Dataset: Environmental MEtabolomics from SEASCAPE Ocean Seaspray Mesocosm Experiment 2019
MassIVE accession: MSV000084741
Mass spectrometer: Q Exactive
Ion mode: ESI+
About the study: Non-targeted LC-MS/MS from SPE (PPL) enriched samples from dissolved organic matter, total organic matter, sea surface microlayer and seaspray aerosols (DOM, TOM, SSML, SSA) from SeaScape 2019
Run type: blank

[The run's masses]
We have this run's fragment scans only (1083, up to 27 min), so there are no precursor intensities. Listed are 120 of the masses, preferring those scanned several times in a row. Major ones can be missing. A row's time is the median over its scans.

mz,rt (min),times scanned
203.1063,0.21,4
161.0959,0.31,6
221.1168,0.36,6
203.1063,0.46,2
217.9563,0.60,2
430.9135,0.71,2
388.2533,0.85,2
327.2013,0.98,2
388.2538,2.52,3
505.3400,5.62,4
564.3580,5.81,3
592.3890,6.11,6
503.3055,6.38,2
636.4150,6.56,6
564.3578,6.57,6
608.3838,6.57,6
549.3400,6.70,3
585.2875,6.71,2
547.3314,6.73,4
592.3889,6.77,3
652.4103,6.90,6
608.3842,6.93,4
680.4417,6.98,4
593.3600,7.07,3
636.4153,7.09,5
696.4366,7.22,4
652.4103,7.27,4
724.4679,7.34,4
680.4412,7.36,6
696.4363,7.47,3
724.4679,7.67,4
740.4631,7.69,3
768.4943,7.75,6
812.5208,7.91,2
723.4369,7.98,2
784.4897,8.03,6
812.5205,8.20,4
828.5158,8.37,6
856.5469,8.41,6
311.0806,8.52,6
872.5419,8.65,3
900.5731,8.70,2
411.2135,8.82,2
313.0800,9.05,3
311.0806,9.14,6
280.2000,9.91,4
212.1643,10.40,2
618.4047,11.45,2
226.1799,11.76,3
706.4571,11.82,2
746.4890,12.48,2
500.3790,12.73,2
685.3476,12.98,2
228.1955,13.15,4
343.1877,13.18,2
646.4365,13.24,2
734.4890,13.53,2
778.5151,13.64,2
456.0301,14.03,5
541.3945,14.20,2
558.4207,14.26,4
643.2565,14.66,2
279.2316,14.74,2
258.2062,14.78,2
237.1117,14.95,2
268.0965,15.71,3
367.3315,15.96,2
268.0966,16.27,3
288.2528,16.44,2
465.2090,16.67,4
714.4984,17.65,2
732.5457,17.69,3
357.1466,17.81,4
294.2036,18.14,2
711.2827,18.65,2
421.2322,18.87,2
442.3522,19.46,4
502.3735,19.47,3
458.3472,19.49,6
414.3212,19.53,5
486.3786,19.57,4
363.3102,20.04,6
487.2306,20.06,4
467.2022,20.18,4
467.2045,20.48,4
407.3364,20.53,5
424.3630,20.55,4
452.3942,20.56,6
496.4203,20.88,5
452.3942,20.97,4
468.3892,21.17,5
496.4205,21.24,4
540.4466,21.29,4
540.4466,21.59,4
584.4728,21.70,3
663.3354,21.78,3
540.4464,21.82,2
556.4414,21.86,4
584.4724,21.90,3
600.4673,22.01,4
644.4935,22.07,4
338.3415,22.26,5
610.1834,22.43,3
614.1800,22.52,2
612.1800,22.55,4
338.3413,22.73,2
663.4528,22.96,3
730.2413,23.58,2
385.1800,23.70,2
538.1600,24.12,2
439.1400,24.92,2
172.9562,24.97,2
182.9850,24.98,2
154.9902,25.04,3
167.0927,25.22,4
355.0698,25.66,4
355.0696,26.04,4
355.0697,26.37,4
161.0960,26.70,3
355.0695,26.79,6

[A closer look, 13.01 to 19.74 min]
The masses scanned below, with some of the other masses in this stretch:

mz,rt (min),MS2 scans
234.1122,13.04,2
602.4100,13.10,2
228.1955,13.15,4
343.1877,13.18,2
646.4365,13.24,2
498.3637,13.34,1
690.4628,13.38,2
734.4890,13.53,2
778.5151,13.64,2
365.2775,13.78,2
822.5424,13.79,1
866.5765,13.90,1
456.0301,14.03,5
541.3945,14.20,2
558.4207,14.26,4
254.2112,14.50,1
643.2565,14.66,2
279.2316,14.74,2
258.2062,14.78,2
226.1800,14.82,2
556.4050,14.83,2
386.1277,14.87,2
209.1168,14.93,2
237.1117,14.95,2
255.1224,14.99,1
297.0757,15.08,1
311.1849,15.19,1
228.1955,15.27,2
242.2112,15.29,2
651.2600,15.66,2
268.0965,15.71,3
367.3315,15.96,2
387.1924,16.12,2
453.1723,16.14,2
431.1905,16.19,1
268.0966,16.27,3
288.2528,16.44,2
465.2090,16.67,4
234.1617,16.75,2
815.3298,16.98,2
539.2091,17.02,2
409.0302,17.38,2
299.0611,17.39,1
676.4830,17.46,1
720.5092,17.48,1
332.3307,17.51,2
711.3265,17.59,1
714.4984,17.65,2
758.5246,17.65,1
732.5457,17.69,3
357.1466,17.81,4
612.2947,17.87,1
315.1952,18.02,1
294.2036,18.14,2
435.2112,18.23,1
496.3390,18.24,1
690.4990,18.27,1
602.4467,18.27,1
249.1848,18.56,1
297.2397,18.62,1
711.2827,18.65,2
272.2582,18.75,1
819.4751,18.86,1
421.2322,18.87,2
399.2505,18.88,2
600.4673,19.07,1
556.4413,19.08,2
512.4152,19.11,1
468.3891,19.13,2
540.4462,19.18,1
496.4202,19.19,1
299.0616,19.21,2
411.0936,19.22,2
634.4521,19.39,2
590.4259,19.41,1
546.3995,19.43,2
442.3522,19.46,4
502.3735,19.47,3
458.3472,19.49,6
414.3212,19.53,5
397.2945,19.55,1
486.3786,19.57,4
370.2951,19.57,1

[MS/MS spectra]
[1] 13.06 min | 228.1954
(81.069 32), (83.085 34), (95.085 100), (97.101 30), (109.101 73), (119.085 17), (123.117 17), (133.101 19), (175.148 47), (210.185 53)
Ion formula C13H26NO2+; adduct and structure open. Likely class: Fatty Acyls.
Assigned peaks:
  81.069 C6H9+
  83.085 C6H11+
  95.085 C7H11+
  97.101 C7H13+
  109.101 C8H13+
  119.085 C9H11+
  123.117 C9H15+
  133.101 C10H13+
  175.148 C13H19+ (2 H2O + NH3 lost)
  210.185 C13H24NO+ (H2O lost)

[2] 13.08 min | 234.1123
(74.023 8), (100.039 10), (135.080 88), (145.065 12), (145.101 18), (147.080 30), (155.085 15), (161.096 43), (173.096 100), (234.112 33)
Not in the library, but it fragments like Metaxalone (Cc1cc(C)cc(OCC2CNC(=O)O2)c1) offset by +12.0000 = +C. (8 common, 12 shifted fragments) That gives C13H15NO3 ([M+H]+). The formula is firmer than the structure.
Assigned peaks:
  74.023 C2H4NO2+
  100.039 C4H6NO2+
  135.080 C9H11O+ (C4H5NO2 lost)
  145.065 C10H9O+ (C3H7NO2 lost)
  145.101 C11H13+ (C2H3NO3 lost)
  147.080 C10H11O+ (C3H5NO2 lost)
  155.085 C12H11+ (CH5NO3 lost)
  161.096 C11H13O+ (C2H3NO2 lost)
  173.096 C12H13O+ (CH3NO2 lost)
  234.112 C13H16NO3+ (precursor)

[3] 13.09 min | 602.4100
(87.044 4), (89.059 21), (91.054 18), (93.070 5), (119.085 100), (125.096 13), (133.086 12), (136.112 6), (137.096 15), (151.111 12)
Ranked ion formulas (unconfirmed): C28H60NO12+, score 0.60. Top candidate: [M+NH4]+ of C28H56O12. If C28H60NO12+: fragments: 151.111 C10H15O+, 137.096 C9H13O+, 133.086 C6H13O3+, 125.096 C8H13O+, 119.085 C9H11+, 93.070 C7H9+, 91.054 C7H7+, 89.059 C4H9O2+. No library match.

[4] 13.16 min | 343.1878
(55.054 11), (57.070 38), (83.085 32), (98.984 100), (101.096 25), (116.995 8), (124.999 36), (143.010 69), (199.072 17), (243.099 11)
Likely formula C14H31O7P ([M+H]+, ion C14H32O7P+).
Assigned peaks:
  55.054 C4H7+
  57.070 C4H9+
  83.085 C6H11+
  98.984 H4O4P+
  101.096 C6H13O+
  124.999 C2H6O4P+
  143.010 C2H8O5P+
  199.072 C6H16O5P+
  243.099 C8H20O6P+

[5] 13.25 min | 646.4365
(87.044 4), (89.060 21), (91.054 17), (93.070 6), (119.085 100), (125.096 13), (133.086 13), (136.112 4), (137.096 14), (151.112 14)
Ion formula probably C30H64NO13+. The call may need more than this one scan.
Structure candidates for C30H60O13 [M+NH4]+, most likely first:
  0.45 CCCCCCCC(=O)OCCOCCOCCOCCOCCOCCOCCOCCOCCOCCOCCO
  0.05 CCCCC(CC)C(=O)OCCOCCOCCOCCOCCOCCOCCOCCOCCOCCOCCO
  0.50 not listed
Assigned peaks:
  87.044 C4H7O2+
  89.060 C4H9O2+
  91.054 C7H7+
  93.070 C7H9+
  119.085 C9H11+
  125.096 C8H13O+
  133.086 C6H13O3+
  137.096 C9H13O+
  151.112 C10H15O+

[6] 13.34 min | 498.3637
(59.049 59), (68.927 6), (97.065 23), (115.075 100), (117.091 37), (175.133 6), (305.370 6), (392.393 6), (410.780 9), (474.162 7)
Likely formula C24H48O9 ([M+NH4]+, ion C24H52NO9+).
Assigned peaks:
  59.049 C3H7O+
  97.065 C6H9O+
  115.075 C6H11O2+
  117.091 C6H13O2+
  175.133 C9H19O3+

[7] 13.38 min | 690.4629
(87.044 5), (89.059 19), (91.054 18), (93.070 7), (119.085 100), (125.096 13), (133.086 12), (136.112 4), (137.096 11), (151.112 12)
Ranked ion formulas (unconfirmed): C32H68NO14+, score 0.53. Top candidate: [M+NH4]+ of C32H64O14. If C32H68NO14+: assigned ions: 151.112 C10H15O+, 137.096 C9H13O+, 133.086 C6H13O3+, 125.096 C8H13O+, 119.085 C9H11+, 93.070 C7H9+, 91.054 C7H7+, 89.059 C4H9O2+, 87.044 C4H7O2+. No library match.

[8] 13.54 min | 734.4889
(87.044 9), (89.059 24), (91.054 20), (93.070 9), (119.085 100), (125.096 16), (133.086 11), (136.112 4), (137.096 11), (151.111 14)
Ranked ion formulas (unconfirmed): C34H72NO15+, score 0.54. Top candidate: [M+NH4]+ of C34H68O15. If C34H72NO15+: assigned ions: 151.111 C10H15O+, 137.096 C9H13O+, 133.086 C6H13O3+, 125.096 C8H13O+, 119.085 C9H11+, 93.070 C7H9+, 91.054 C7H7+, 89.059 C4H9O2+, 87.044 C4H7O2+. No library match.

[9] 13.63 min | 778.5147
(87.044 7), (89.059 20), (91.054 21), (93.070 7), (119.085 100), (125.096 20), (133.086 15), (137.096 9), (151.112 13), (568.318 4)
Low-mass fragments fit 151.112 C10H15O+, 137.096 C9H13O+, 133.086 C6H13O3+, 125.096 C8H13O+, 119.085 C9H11+, 93.070 C7H9+, 91.054 C7H7+, 89.059 C4H9O2+, 87.044 C4H7O2+. No confident formula. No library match.

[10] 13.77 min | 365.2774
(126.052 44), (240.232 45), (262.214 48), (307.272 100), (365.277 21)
[M+Na]+ of C19H38N2O3: Lauramidopropyl betaine, CCCCCCCCCCCC(=O)NCCC[N+](C)(C)CC(=O)[O-], or an isomer much like it.
Assigned peaks:
  126.052 C4H9NNaO2+
  240.232 C15H30NO+
  262.214 C15H29NNaO+
  307.272 C17H36N2NaO+ (C2H2O2 lost)
  365.277 C19H38N2NaO3+ (precursor)

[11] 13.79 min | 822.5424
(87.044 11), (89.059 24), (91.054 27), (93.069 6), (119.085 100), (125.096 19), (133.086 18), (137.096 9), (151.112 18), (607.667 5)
Low-mass fragments fit 151.112 C10H15O+, 137.096 C9H13O+, 133.086 C6H13O3+, 125.096 C8H13O+, 119.085 C9H11+, 93.069 C7H9+, 91.054 C7H7+, 89.059 C4H9O2+, 87.044 C4H7O2+. No confident formula. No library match.

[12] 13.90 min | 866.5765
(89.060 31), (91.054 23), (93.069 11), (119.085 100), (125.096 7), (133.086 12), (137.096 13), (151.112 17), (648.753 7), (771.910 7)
Low-mass fragments fit 151.112 C10H15O+, 137.096 C9H13O+, 133.086 C6H13O3+, 125.096 C8H13O+, 119.085 C9H11+, 93.069 C7H9+, 91.054 C7H7+, 89.060 C4H9O2+. No confident formula. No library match.

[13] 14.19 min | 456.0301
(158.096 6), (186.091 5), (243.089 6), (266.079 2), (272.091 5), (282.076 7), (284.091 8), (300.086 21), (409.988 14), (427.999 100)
Mass differences fit C2H4 to 427.999, C2H6O to 409.988. Low-mass fragments fit 158.096 C11H12N+. No confident formula. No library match.

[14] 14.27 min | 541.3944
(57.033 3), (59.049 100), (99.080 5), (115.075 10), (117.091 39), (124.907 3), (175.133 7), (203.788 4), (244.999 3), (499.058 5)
PPG (9), C27H56O10, [M+H]+, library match (level 2). SMILES CC(O)COC(C)COC(C)COC(C)COC(C)COC(C)COC(C)COC(C)COC(C)CO.
Assigned peaks:
  57.033 C3H5O+
  59.049 C3H7O+
  99.080 C6H11O+
  115.075 C6H11O2+
  117.091 C6H13O2+
  175.133 C9H19O3+

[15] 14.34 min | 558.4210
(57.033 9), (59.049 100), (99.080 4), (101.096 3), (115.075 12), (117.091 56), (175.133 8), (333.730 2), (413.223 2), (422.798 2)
Appears at about the same time as scan 14, and together they fit one molecule, C27H56O10, as [M+H]+ there and [M+NH4]+ here. Best structure, with high confidence: PPG (9), CC(O)COC(C)COC(C)COC(C)COC(C)COC(C)COC(C)COC(C)COC(C)CO (C27H56O10, [M+NH4]+).
Structure candidates for C27H56O10 [M+NH4]+, most likely first:
  0.96 PPG (9), CC(O)COC(C)COC(C)COC(C)COC(C)COC(C)COC(C)COC(C)COC(C)CO
  0.04 not listed
Assigned peaks:
  57.033 C3H5O+
  59.049 C3H7O+
  99.080 C6H11O+
  115.075 C6H11O2+
  117.091 C6H13O2+
  175.133 C9H19O3+

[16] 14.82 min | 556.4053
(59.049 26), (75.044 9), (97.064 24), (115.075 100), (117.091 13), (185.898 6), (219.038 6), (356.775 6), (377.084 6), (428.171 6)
Ion formula probably C27H58NO10+.
Assigned peaks:
  59.049 C3H7O+
  75.044 C3H7O2+
  97.064 C6H9O+
  115.075 C6H11O2+
  117.091 C6H13O2+

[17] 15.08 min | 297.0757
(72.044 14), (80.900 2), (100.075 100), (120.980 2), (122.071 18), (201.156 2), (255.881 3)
Likely formula C10H20N2O2S3 ([M+H]+, ion C10H21N2O2S3+). This ion alone may not settle the call.
Assigned peaks:
  72.044 C3H6NO+
  100.075 C5H10NO+

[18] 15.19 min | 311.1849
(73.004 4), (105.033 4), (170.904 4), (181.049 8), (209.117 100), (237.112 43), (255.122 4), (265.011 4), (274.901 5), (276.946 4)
Likely formula C17H26O5 ([M+H]+, ion C17H27O5+).
Assigned peaks:
  105.033 C7H5O+
  181.049 C9H9O4+
  209.117 C12H17O3+
  237.112 C13H17O4+ (C4H10O lost)
  255.122 C13H19O5+ (C4H8 lost)

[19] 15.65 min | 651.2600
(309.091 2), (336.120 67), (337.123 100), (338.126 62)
Ranked ion formulas (unconfirmed): C27H43N2O16+, score 0.22. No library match.

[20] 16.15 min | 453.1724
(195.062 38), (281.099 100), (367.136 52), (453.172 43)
[M+Na]+ of C20H30O10; best candidate, uncertain: CC1CC(=O)OC(C)CC(=O)OC(C)CC(=O)OC(C)CC(=O)OC(C)CC(=O)O1.
Structure candidates for C20H30O10 [M+Na]+, most likely first:
  0.51 CC1CC(=O)OC(C)CC(=O)OC(C)CC(=O)OC(C)CC(=O)OC(C)CC(=O)O1
  0.04 CCC1OC(=O)C(CC)OC(=O)C(CC)OC(=O)C(CC)OC(=O)C(CC)OC1=O
  0.45 not listed
Assigned peaks:
  195.062 C8H12NaO4+
  281.099 C12H18NaO6+
  367.136 C16H24NaO8+ (C4H6O2 lost)
  453.172 C20H30NaO10+ (precursor)

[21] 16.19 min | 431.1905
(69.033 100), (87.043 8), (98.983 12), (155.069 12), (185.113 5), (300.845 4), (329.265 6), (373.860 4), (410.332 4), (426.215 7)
Elutes with scan 20, and together they fit one molecule, C20H30O10, as [M+Na]+ there and [M+H]+ here. So this ion is probably C20H31O10+.
Assigned peaks:
  69.033 C4H5O+
  87.043 C4H7O2+
  155.069 C8H11O3+

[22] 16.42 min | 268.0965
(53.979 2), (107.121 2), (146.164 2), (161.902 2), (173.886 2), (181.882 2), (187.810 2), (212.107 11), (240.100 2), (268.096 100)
Ion formula C16H14NO3+; adduct and structure open.

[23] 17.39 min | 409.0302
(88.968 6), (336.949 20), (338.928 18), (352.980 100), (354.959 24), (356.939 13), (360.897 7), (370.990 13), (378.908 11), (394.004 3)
Likely inorganic or metal-containing ion.

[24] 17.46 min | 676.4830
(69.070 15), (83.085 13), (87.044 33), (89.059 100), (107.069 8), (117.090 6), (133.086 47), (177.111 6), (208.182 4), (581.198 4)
[M+NH4]+ of C32H66O13; best candidate, uncertain: CCCCCCCCOCCOCCOCCOCCOCCOCCOCCOCCOCCOCCOCCOCCO.
Structure candidates for C32H66O13 [M+NH4]+, most likely first:
  0.65 CCCCCCCCOCCOCCOCCOCCOCCOCCOCCOCCOCCOCCOCCOCCO
  0.35 not listed
Assigned peaks:
  69.070 C5H9+
  83.085 C6H11+
  87.044 C4H7O2+
  89.059 C4H9O2+
  117.090 C6H13O2+
  133.086 C6H13O3+
  177.111 C8H17O4+

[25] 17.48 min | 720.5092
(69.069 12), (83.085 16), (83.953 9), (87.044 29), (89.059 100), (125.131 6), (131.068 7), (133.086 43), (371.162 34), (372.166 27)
Low-mass fragments fit 133.086 C6H13O3+, 89.059 C4H9O2+, 87.044 C4H7O2+, 69.069 C5H9+. No confident formula. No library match.

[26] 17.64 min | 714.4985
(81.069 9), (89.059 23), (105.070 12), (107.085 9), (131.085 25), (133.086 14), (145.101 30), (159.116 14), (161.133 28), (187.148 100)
Low-mass fragments fit 161.133 C12H17+, 159.116 C12H15+, 145.101 C11H13+, 133.086 C6H13O3+, 131.085 C10H11+, 105.070 C8H9+, 89.059 C4H9O2+, 81.069 C6H9+. No confident formula. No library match.

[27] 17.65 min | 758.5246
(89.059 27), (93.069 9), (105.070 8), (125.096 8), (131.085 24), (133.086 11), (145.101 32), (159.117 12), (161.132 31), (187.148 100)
Low-mass fragments fit 161.132 C12H17+, 159.117 C12H15+, 145.101 C11H13+, 133.086 C6H13O3+, 131.085 C10H11+, 125.096 C8H13O+, 105.070 C8H9+, 93.069 C7H9+, 89.059 C4H9O2+. Ranked ion formulas (unconfirmed): C37H76NO14+, score 0.44. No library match.

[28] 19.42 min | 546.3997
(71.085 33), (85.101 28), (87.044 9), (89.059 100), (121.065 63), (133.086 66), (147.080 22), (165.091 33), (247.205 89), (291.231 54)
[M+NH4]+ of C29H52O8; a weak lead is CCCCCCCCCc1ccc(OCCOCCOCCOCCOCCOCCOCCO)cc1 or something close to it. Likely class: Benzene and substituted derivatives.
Structure candidates for C29H52O8 [M+NH4]+, most likely first:
  0.21 CCCCCCCCCc1ccc(OCCOCCOCCOCCOCCOCCOCCO)cc1
  0.18 CCCCCCC(C)(C)c1ccc(OCCOCCOCCOCCOCCOCCOCCO)cc1
  0.61 not listed
Assigned peaks:
  71.085 C5H11+
  85.101 C6H13+
  87.044 C4H7O2+
  121.065 C8H9O+
  147.080 C10H11O+
  165.091 C10H13O2+
  247.205 C17H27O+
  291.231 C19H31O2+

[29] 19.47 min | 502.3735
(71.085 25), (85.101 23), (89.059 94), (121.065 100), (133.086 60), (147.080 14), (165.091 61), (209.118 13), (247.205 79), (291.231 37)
[M+NH4]+ of C27H48O7; a weak lead is CCCCCCCCCc1ccc(OCCOCCOCCOCCOCCOCCO)cc1 or something close to it.
Structure candidates for C27H48O7 [M+NH4]+, most likely first:
  0.41 CCCCCCCCCc1ccc(OCCOCCOCCOCCOCCOCCO)cc1
  0.15 CCCCCCC(C)(C)c1ccc(OCCOCCOCCOCCOCCOCCO)cc1
  0.05 CCCCCCCCCc1ccccc1OCCOCCOCCOCCOCCOCCO
  0.39 not listed
Assigned peaks:
  71.085 C5H11+
  85.101 C6H13+
  121.065 C8H9O+
  147.080 C10H11O+
  165.091 C10H13O2+
  247.205 C17H27O+

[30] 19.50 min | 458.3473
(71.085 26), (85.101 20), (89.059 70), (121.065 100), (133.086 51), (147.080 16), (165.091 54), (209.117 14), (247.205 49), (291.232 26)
[M+NH4]+ of C25H44O6; a weak lead is CCCCCCCCCc1ccc(OCCOCCOCCOCCOCCO)cc1 or something close to it. Likely class: Benzene and substituted derivatives.
Structure candidates for C25H44O6 [M+NH4]+, most likely first:
  0.17 CCCCCCCCCc1ccc(OCCOCCOCCOCCOCCO)cc1
  0.13 CCCCCCC(C)(C)c1ccc(OCCOCCOCCOCCOCCO)cc1
  0.70 not listed
Assigned peaks:
  71.085 C5H11+
  85.101 C6H13+
  121.065 C8H9O+
  147.080 C10H11O+
  165.091 C10H13O2+
  209.117 C12H17O3+
  247.205 C17H27O+

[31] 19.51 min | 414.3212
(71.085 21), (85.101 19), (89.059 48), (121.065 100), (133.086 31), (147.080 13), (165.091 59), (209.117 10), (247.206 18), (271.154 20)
[M+NH4]+ of C23H40O5; a weak lead is nonoxynol 4, CCCCCCCCCc1ccc(OCCOCCOCCOCCO)cc1 or something close to it.
Assigned peaks:
  71.085 C5H11+
  85.101 C6H13+
  121.065 C8H9O+
  147.080 C10H11O+
  165.091 C10H13O2+
  209.117 C12H17O3+
  271.154 C14H23O5+

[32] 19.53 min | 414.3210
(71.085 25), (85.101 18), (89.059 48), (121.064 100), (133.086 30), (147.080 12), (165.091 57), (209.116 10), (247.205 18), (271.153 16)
[M+NH4]+ of C23H40O5; a weak lead is nonoxynol 4, CCCCCCCCCc1ccc(OCCOCCOCCOCCO)cc1 or something close to it.
Assigned peaks:
  71.085 C5H11+
  85.101 C6H13+
  121.064 C8H9O+
  147.080 C10H11O+
  165.091 C10H13O2+
  209.116 C12H17O3+
  271.153 C14H23O5+

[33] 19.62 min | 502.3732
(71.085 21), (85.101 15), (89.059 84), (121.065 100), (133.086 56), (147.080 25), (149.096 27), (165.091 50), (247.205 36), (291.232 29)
[M+NH4]+ of C27H48O7; a weak lead is CCCCCCCCCc1ccc(OCCOCCOCCOCCOCCOCCO)cc1 or something close to it.
Structure candidates for C27H48O7 [M+NH4]+, most likely first:
  0.41 CCCCCCCCCc1ccc(OCCOCCOCCOCCOCCOCCO)cc1
  0.15 CCCCCCC(C)(C)c1ccc(OCCOCCOCCOCCOCCOCCO)cc1
  0.05 CCCCCCCCCc1ccccc1OCCOCCOCCOCCOCCOCCO
  0.39 not listed
Assigned peaks:
  71.085 C5H11+
  85.101 C6H13+
  121.065 C8H9O+
  147.080 C10H11O+
  149.096 C10H13O+
  165.091 C10H13O2+
  247.205 C17H27O+

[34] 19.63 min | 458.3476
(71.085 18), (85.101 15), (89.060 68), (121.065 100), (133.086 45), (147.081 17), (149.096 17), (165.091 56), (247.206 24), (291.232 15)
Likely formula C25H44O6 ([M+NH4]+, ion C25H48NO6+). Likely class: Benzene and substituted derivatives.
Structure candidates for C25H44O6 [M+NH4]+, most likely first:
  0.28 CCCCCCC(C)(C)c1ccc(OCCOCCOCCOCCOCCO)cc1
  0.14 CCCCCCCCCc1ccc(OCCOCCOCCOCCOCCO)cc1
  0.58 not listed
Assigned peaks:
  71.085 C5H11+
  85.101 C6H13+
  121.065 C8H9O+
  147.081 C10H11O+
  149.096 C10H13O+
  165.091 C10H13O2+
  247.206 C17H27O+

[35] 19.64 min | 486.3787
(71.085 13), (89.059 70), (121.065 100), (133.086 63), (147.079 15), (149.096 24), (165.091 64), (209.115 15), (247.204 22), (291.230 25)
Likely formula C27H48O6 ([M+NH4]+, ion C27H52NO6+). A better scan would help confirm this.
Assigned peaks:
  71.085 C5H11+
  121.065 C8H9O+
  147.079 C10H11O+
  149.096 C10H13O+
  165.091 C10H13O2+
  247.204 C17H27O+

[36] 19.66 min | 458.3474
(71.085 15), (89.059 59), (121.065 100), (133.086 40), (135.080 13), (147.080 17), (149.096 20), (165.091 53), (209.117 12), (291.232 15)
[M+NH4]+ of C25H44O6; a weak lead is CCCCCCCCCc1ccc(OCCOCCOCCOCCOCCO)cc1 or something close to it.
Structure candidates for C25H44O6 [M+NH4]+, most likely first:
  0.17 CCCCCCCCCc1ccc(OCCOCCOCCOCCOCCO)cc1
  0.13 CCCCCCC(C)(C)c1ccc(OCCOCCOCCOCCOCCO)cc1
  0.70 not listed
Assigned peaks:
  71.085 C5H11+
  121.065 C8H9O+
  135.080 C9H11O+
  147.080 C10H11O+
  149.096 C10H13O+
  165.091 C10H13O2+
  209.117 C12H17O3+

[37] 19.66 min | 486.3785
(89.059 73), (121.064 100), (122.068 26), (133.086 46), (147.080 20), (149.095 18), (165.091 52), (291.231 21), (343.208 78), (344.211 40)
Likely formula C27H48O6 ([M+NH4]+, ion C27H52NO6+). A better scan would help confirm this.
Assigned peaks:
  121.064 C8H9O+
  147.080 C10H11O+
  149.095 C10H13O+
  165.091 C10H13O2+

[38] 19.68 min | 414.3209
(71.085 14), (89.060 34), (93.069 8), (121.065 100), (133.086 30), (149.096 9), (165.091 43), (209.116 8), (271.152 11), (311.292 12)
[M+NH4]+ of C23H40O5; a weak lead is nonoxynol 4, CCCCCCCCCc1ccc(OCCOCCOCCOCCO)cc1 or something close to it.
Assigned peaks:
  71.085 C5H11+
  93.069 C7H9+
  121.065 C8H9O+
  149.096 C10H13O+
  165.091 C10H13O2+
  209.116 C12H17O3+

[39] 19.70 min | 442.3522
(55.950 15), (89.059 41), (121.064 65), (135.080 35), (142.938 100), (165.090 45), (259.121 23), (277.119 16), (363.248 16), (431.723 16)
Ion formula C25H48NO5+; adduct and structure open. A better scan would help confirm this.

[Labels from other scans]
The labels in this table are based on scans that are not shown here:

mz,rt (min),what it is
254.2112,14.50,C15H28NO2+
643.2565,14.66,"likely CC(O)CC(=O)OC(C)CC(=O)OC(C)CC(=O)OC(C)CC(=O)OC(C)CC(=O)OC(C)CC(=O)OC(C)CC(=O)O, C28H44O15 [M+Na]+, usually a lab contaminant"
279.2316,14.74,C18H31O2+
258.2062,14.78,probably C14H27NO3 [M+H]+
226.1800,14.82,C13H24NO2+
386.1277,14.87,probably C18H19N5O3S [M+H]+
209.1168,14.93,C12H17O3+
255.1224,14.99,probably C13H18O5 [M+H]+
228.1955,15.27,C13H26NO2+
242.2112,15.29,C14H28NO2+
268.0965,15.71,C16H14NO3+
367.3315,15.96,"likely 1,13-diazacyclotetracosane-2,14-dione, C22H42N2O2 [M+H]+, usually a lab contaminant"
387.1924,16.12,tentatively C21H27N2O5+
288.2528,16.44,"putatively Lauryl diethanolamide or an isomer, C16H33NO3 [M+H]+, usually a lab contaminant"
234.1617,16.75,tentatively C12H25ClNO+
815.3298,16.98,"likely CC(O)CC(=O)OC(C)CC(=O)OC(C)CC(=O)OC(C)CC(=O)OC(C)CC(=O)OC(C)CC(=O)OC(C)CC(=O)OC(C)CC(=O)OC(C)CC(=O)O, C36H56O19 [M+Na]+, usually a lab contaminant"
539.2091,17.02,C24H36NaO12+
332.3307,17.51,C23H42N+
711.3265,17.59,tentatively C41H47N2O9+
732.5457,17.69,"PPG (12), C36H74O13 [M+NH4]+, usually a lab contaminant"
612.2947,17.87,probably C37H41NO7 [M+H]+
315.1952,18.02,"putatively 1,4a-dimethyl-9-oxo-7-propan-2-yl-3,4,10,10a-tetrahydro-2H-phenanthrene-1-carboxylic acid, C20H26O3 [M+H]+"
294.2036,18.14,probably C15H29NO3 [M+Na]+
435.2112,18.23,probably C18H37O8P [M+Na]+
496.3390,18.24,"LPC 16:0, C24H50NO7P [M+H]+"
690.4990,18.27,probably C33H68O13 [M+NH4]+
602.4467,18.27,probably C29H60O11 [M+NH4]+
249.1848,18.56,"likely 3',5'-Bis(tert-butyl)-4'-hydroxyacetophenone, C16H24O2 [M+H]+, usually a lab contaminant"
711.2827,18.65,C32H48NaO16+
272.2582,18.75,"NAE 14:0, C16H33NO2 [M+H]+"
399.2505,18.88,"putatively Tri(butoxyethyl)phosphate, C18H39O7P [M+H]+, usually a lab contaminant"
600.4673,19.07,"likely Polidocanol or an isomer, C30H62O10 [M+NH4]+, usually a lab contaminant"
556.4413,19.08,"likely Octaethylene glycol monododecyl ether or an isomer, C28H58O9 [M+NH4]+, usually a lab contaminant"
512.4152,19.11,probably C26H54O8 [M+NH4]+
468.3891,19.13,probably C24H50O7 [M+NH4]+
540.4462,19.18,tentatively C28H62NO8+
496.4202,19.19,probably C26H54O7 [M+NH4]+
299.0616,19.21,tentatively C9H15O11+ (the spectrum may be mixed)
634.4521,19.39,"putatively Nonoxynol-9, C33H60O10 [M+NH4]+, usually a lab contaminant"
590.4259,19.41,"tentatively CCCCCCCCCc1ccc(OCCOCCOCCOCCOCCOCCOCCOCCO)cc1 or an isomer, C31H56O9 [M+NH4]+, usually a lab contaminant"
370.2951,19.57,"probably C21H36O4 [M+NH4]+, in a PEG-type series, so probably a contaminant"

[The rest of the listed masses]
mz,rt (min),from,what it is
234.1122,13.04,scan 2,probably C13H15NO3 [M+H]+
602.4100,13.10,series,"probably a PEG-type polymer or detergent, in a series 44.026 Da apart in neutral mass"
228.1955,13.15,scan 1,C13H26NO2+
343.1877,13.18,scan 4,probably C14H31O7P [M+H]+
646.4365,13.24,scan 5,"tentatively C30H64NO13+, in a PEG-type series, so probably a contaminant"
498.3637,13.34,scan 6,probably C24H48O9 [M+NH4]+
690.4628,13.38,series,"probably a PEG-type polymer or detergent, in a series 44.026 Da apart in neutral mass"
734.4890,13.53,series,"probably a PEG-type polymer or detergent, in a series 44.026 Da apart in neutral mass"
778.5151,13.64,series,"probably a PEG-type polymer or detergent, in a series 44.026 Da apart in neutral mass"
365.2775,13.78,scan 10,"Lauramidopropyl betaine or an isomer, C19H38N2O3 [M+Na]+, usually a lab contaminant"
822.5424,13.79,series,"probably a PEG-type polymer or detergent, in a series 44.026 Da apart in neutral mass"
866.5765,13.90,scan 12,no label
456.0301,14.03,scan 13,no label
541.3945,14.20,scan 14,"putatively PPG (9), C27H56O10 [M+H]+, usually a lab contaminant"
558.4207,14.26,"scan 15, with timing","probably [M+NH4]+ of the molecule that gives 541.3945 (putatively PPG (9)), usually a lab contaminant"
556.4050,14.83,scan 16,tentatively C27H58NO10+
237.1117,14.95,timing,probably [M+H-H2O]+ of the molecule that gives 255.1224 (C13H18O5)
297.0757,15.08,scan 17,probably C10H20N2O2S3 [M+H]+
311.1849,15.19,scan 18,probably C17H26O5 [M+H]+
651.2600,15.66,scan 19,no label
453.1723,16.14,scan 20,"tentatively CC1CC(=O)OC(C)CC(=O)OC(C)CC(=O)OC(C)CC(=O)OC(C)CC(=O)O1, C20H30O10 [M+Na]+, usually a lab contaminant"
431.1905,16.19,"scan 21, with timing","probably [M+H]+ of the molecule that gives 453.1723 (C20H30O10), usually a lab contaminant"
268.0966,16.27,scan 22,probably C16H14NO3+
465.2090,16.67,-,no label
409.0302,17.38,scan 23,probably an inorganic or metal-containing ion
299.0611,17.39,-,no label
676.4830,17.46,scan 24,"tentatively CCCCCCCCOCCOCCOCCOCCOCCOCCOCCOCCOCCOCCOCCOCCO, C32H66O13 [M+NH4]+, usually a lab contaminant"
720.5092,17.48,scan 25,no label
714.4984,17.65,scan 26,no label
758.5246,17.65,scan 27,no label
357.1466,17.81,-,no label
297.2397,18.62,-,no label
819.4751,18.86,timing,"probably [2M+Na]+ of the molecule that gives 399.2505 (putatively Tri(butoxyethyl)phosphate), usually a lab contaminant"
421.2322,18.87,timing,"probably [M+Na]+ of the molecule that gives 399.2505 (putatively Tri(butoxyethyl)phosphate), usually a lab contaminant"
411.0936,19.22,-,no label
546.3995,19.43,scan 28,"tentatively CCCCCCCCCc1ccc(OCCOCCOCCOCCOCCOCCOCCO)cc1 or an isomer, C29H52O8 [M+NH4]+, usually a lab contaminant"
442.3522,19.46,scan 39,probably C25H48NO5+
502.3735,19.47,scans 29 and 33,"tentatively CCCCCCCCCc1ccc(OCCOCCOCCOCCOCCOCCO)cc1 or an isomer, C27H48O7 [M+NH4]+, usually a lab contaminant"
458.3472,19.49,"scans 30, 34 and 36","tentatively CCCCCCCCCc1ccc(OCCOCCOCCOCCOCCO)cc1 or an isomer, C25H44O6 [M+NH4]+, usually a lab contaminant"
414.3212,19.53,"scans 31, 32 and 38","tentatively nonoxynol 4 or an isomer, C23H40O5 [M+NH4]+, usually a lab contaminant"
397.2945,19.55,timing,"probably [M+H]+ of the molecule that gives 414.3212 (tentatively nonoxynol 4 or an isomer), usually a lab contaminant"
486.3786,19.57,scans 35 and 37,probably C27H48O6 [M+NH4]+

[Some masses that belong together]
- At 14.20 min, 2 masses probably come from one molecule, putatively PPG (9) (C27H56O10), usually a lab contaminant: 541.3945 [M+H]+ and 558.4207 [M+NH4]+.
- At 14.99 min, 2 masses probably come from one molecule, C13H18O5: 255.1224 [M+H]+ and 237.1117 [M+H-H2O]+.
- At 16.14 min, 2 masses probably come from one molecule, tentatively CC1CC(=O)OC(C)CC(=O)OC(C)CC(=O)OC(C)CC(=O)OC(C)CC(=O)O1 (C20H30O10), usually a lab contaminant: 453.1723 [M+Na]+ and 431.1905 [M+H]+.
- At 18.88 min, 3 masses probably come from one molecule, putatively Tri(butoxyethyl)phosphate (C18H39O7P), usually a lab contaminant: 399.2505 [M+H]+, 421.2322 [M+Na]+ and 819.4751 [2M+Na]+.
- At 19.53 min, 2 masses probably come from one molecule, tentatively nonoxynol 4 or an isomer (C23H40O5), usually a lab contaminant: 414.3212 [M+NH4]+ and 397.2945 [M+H]+.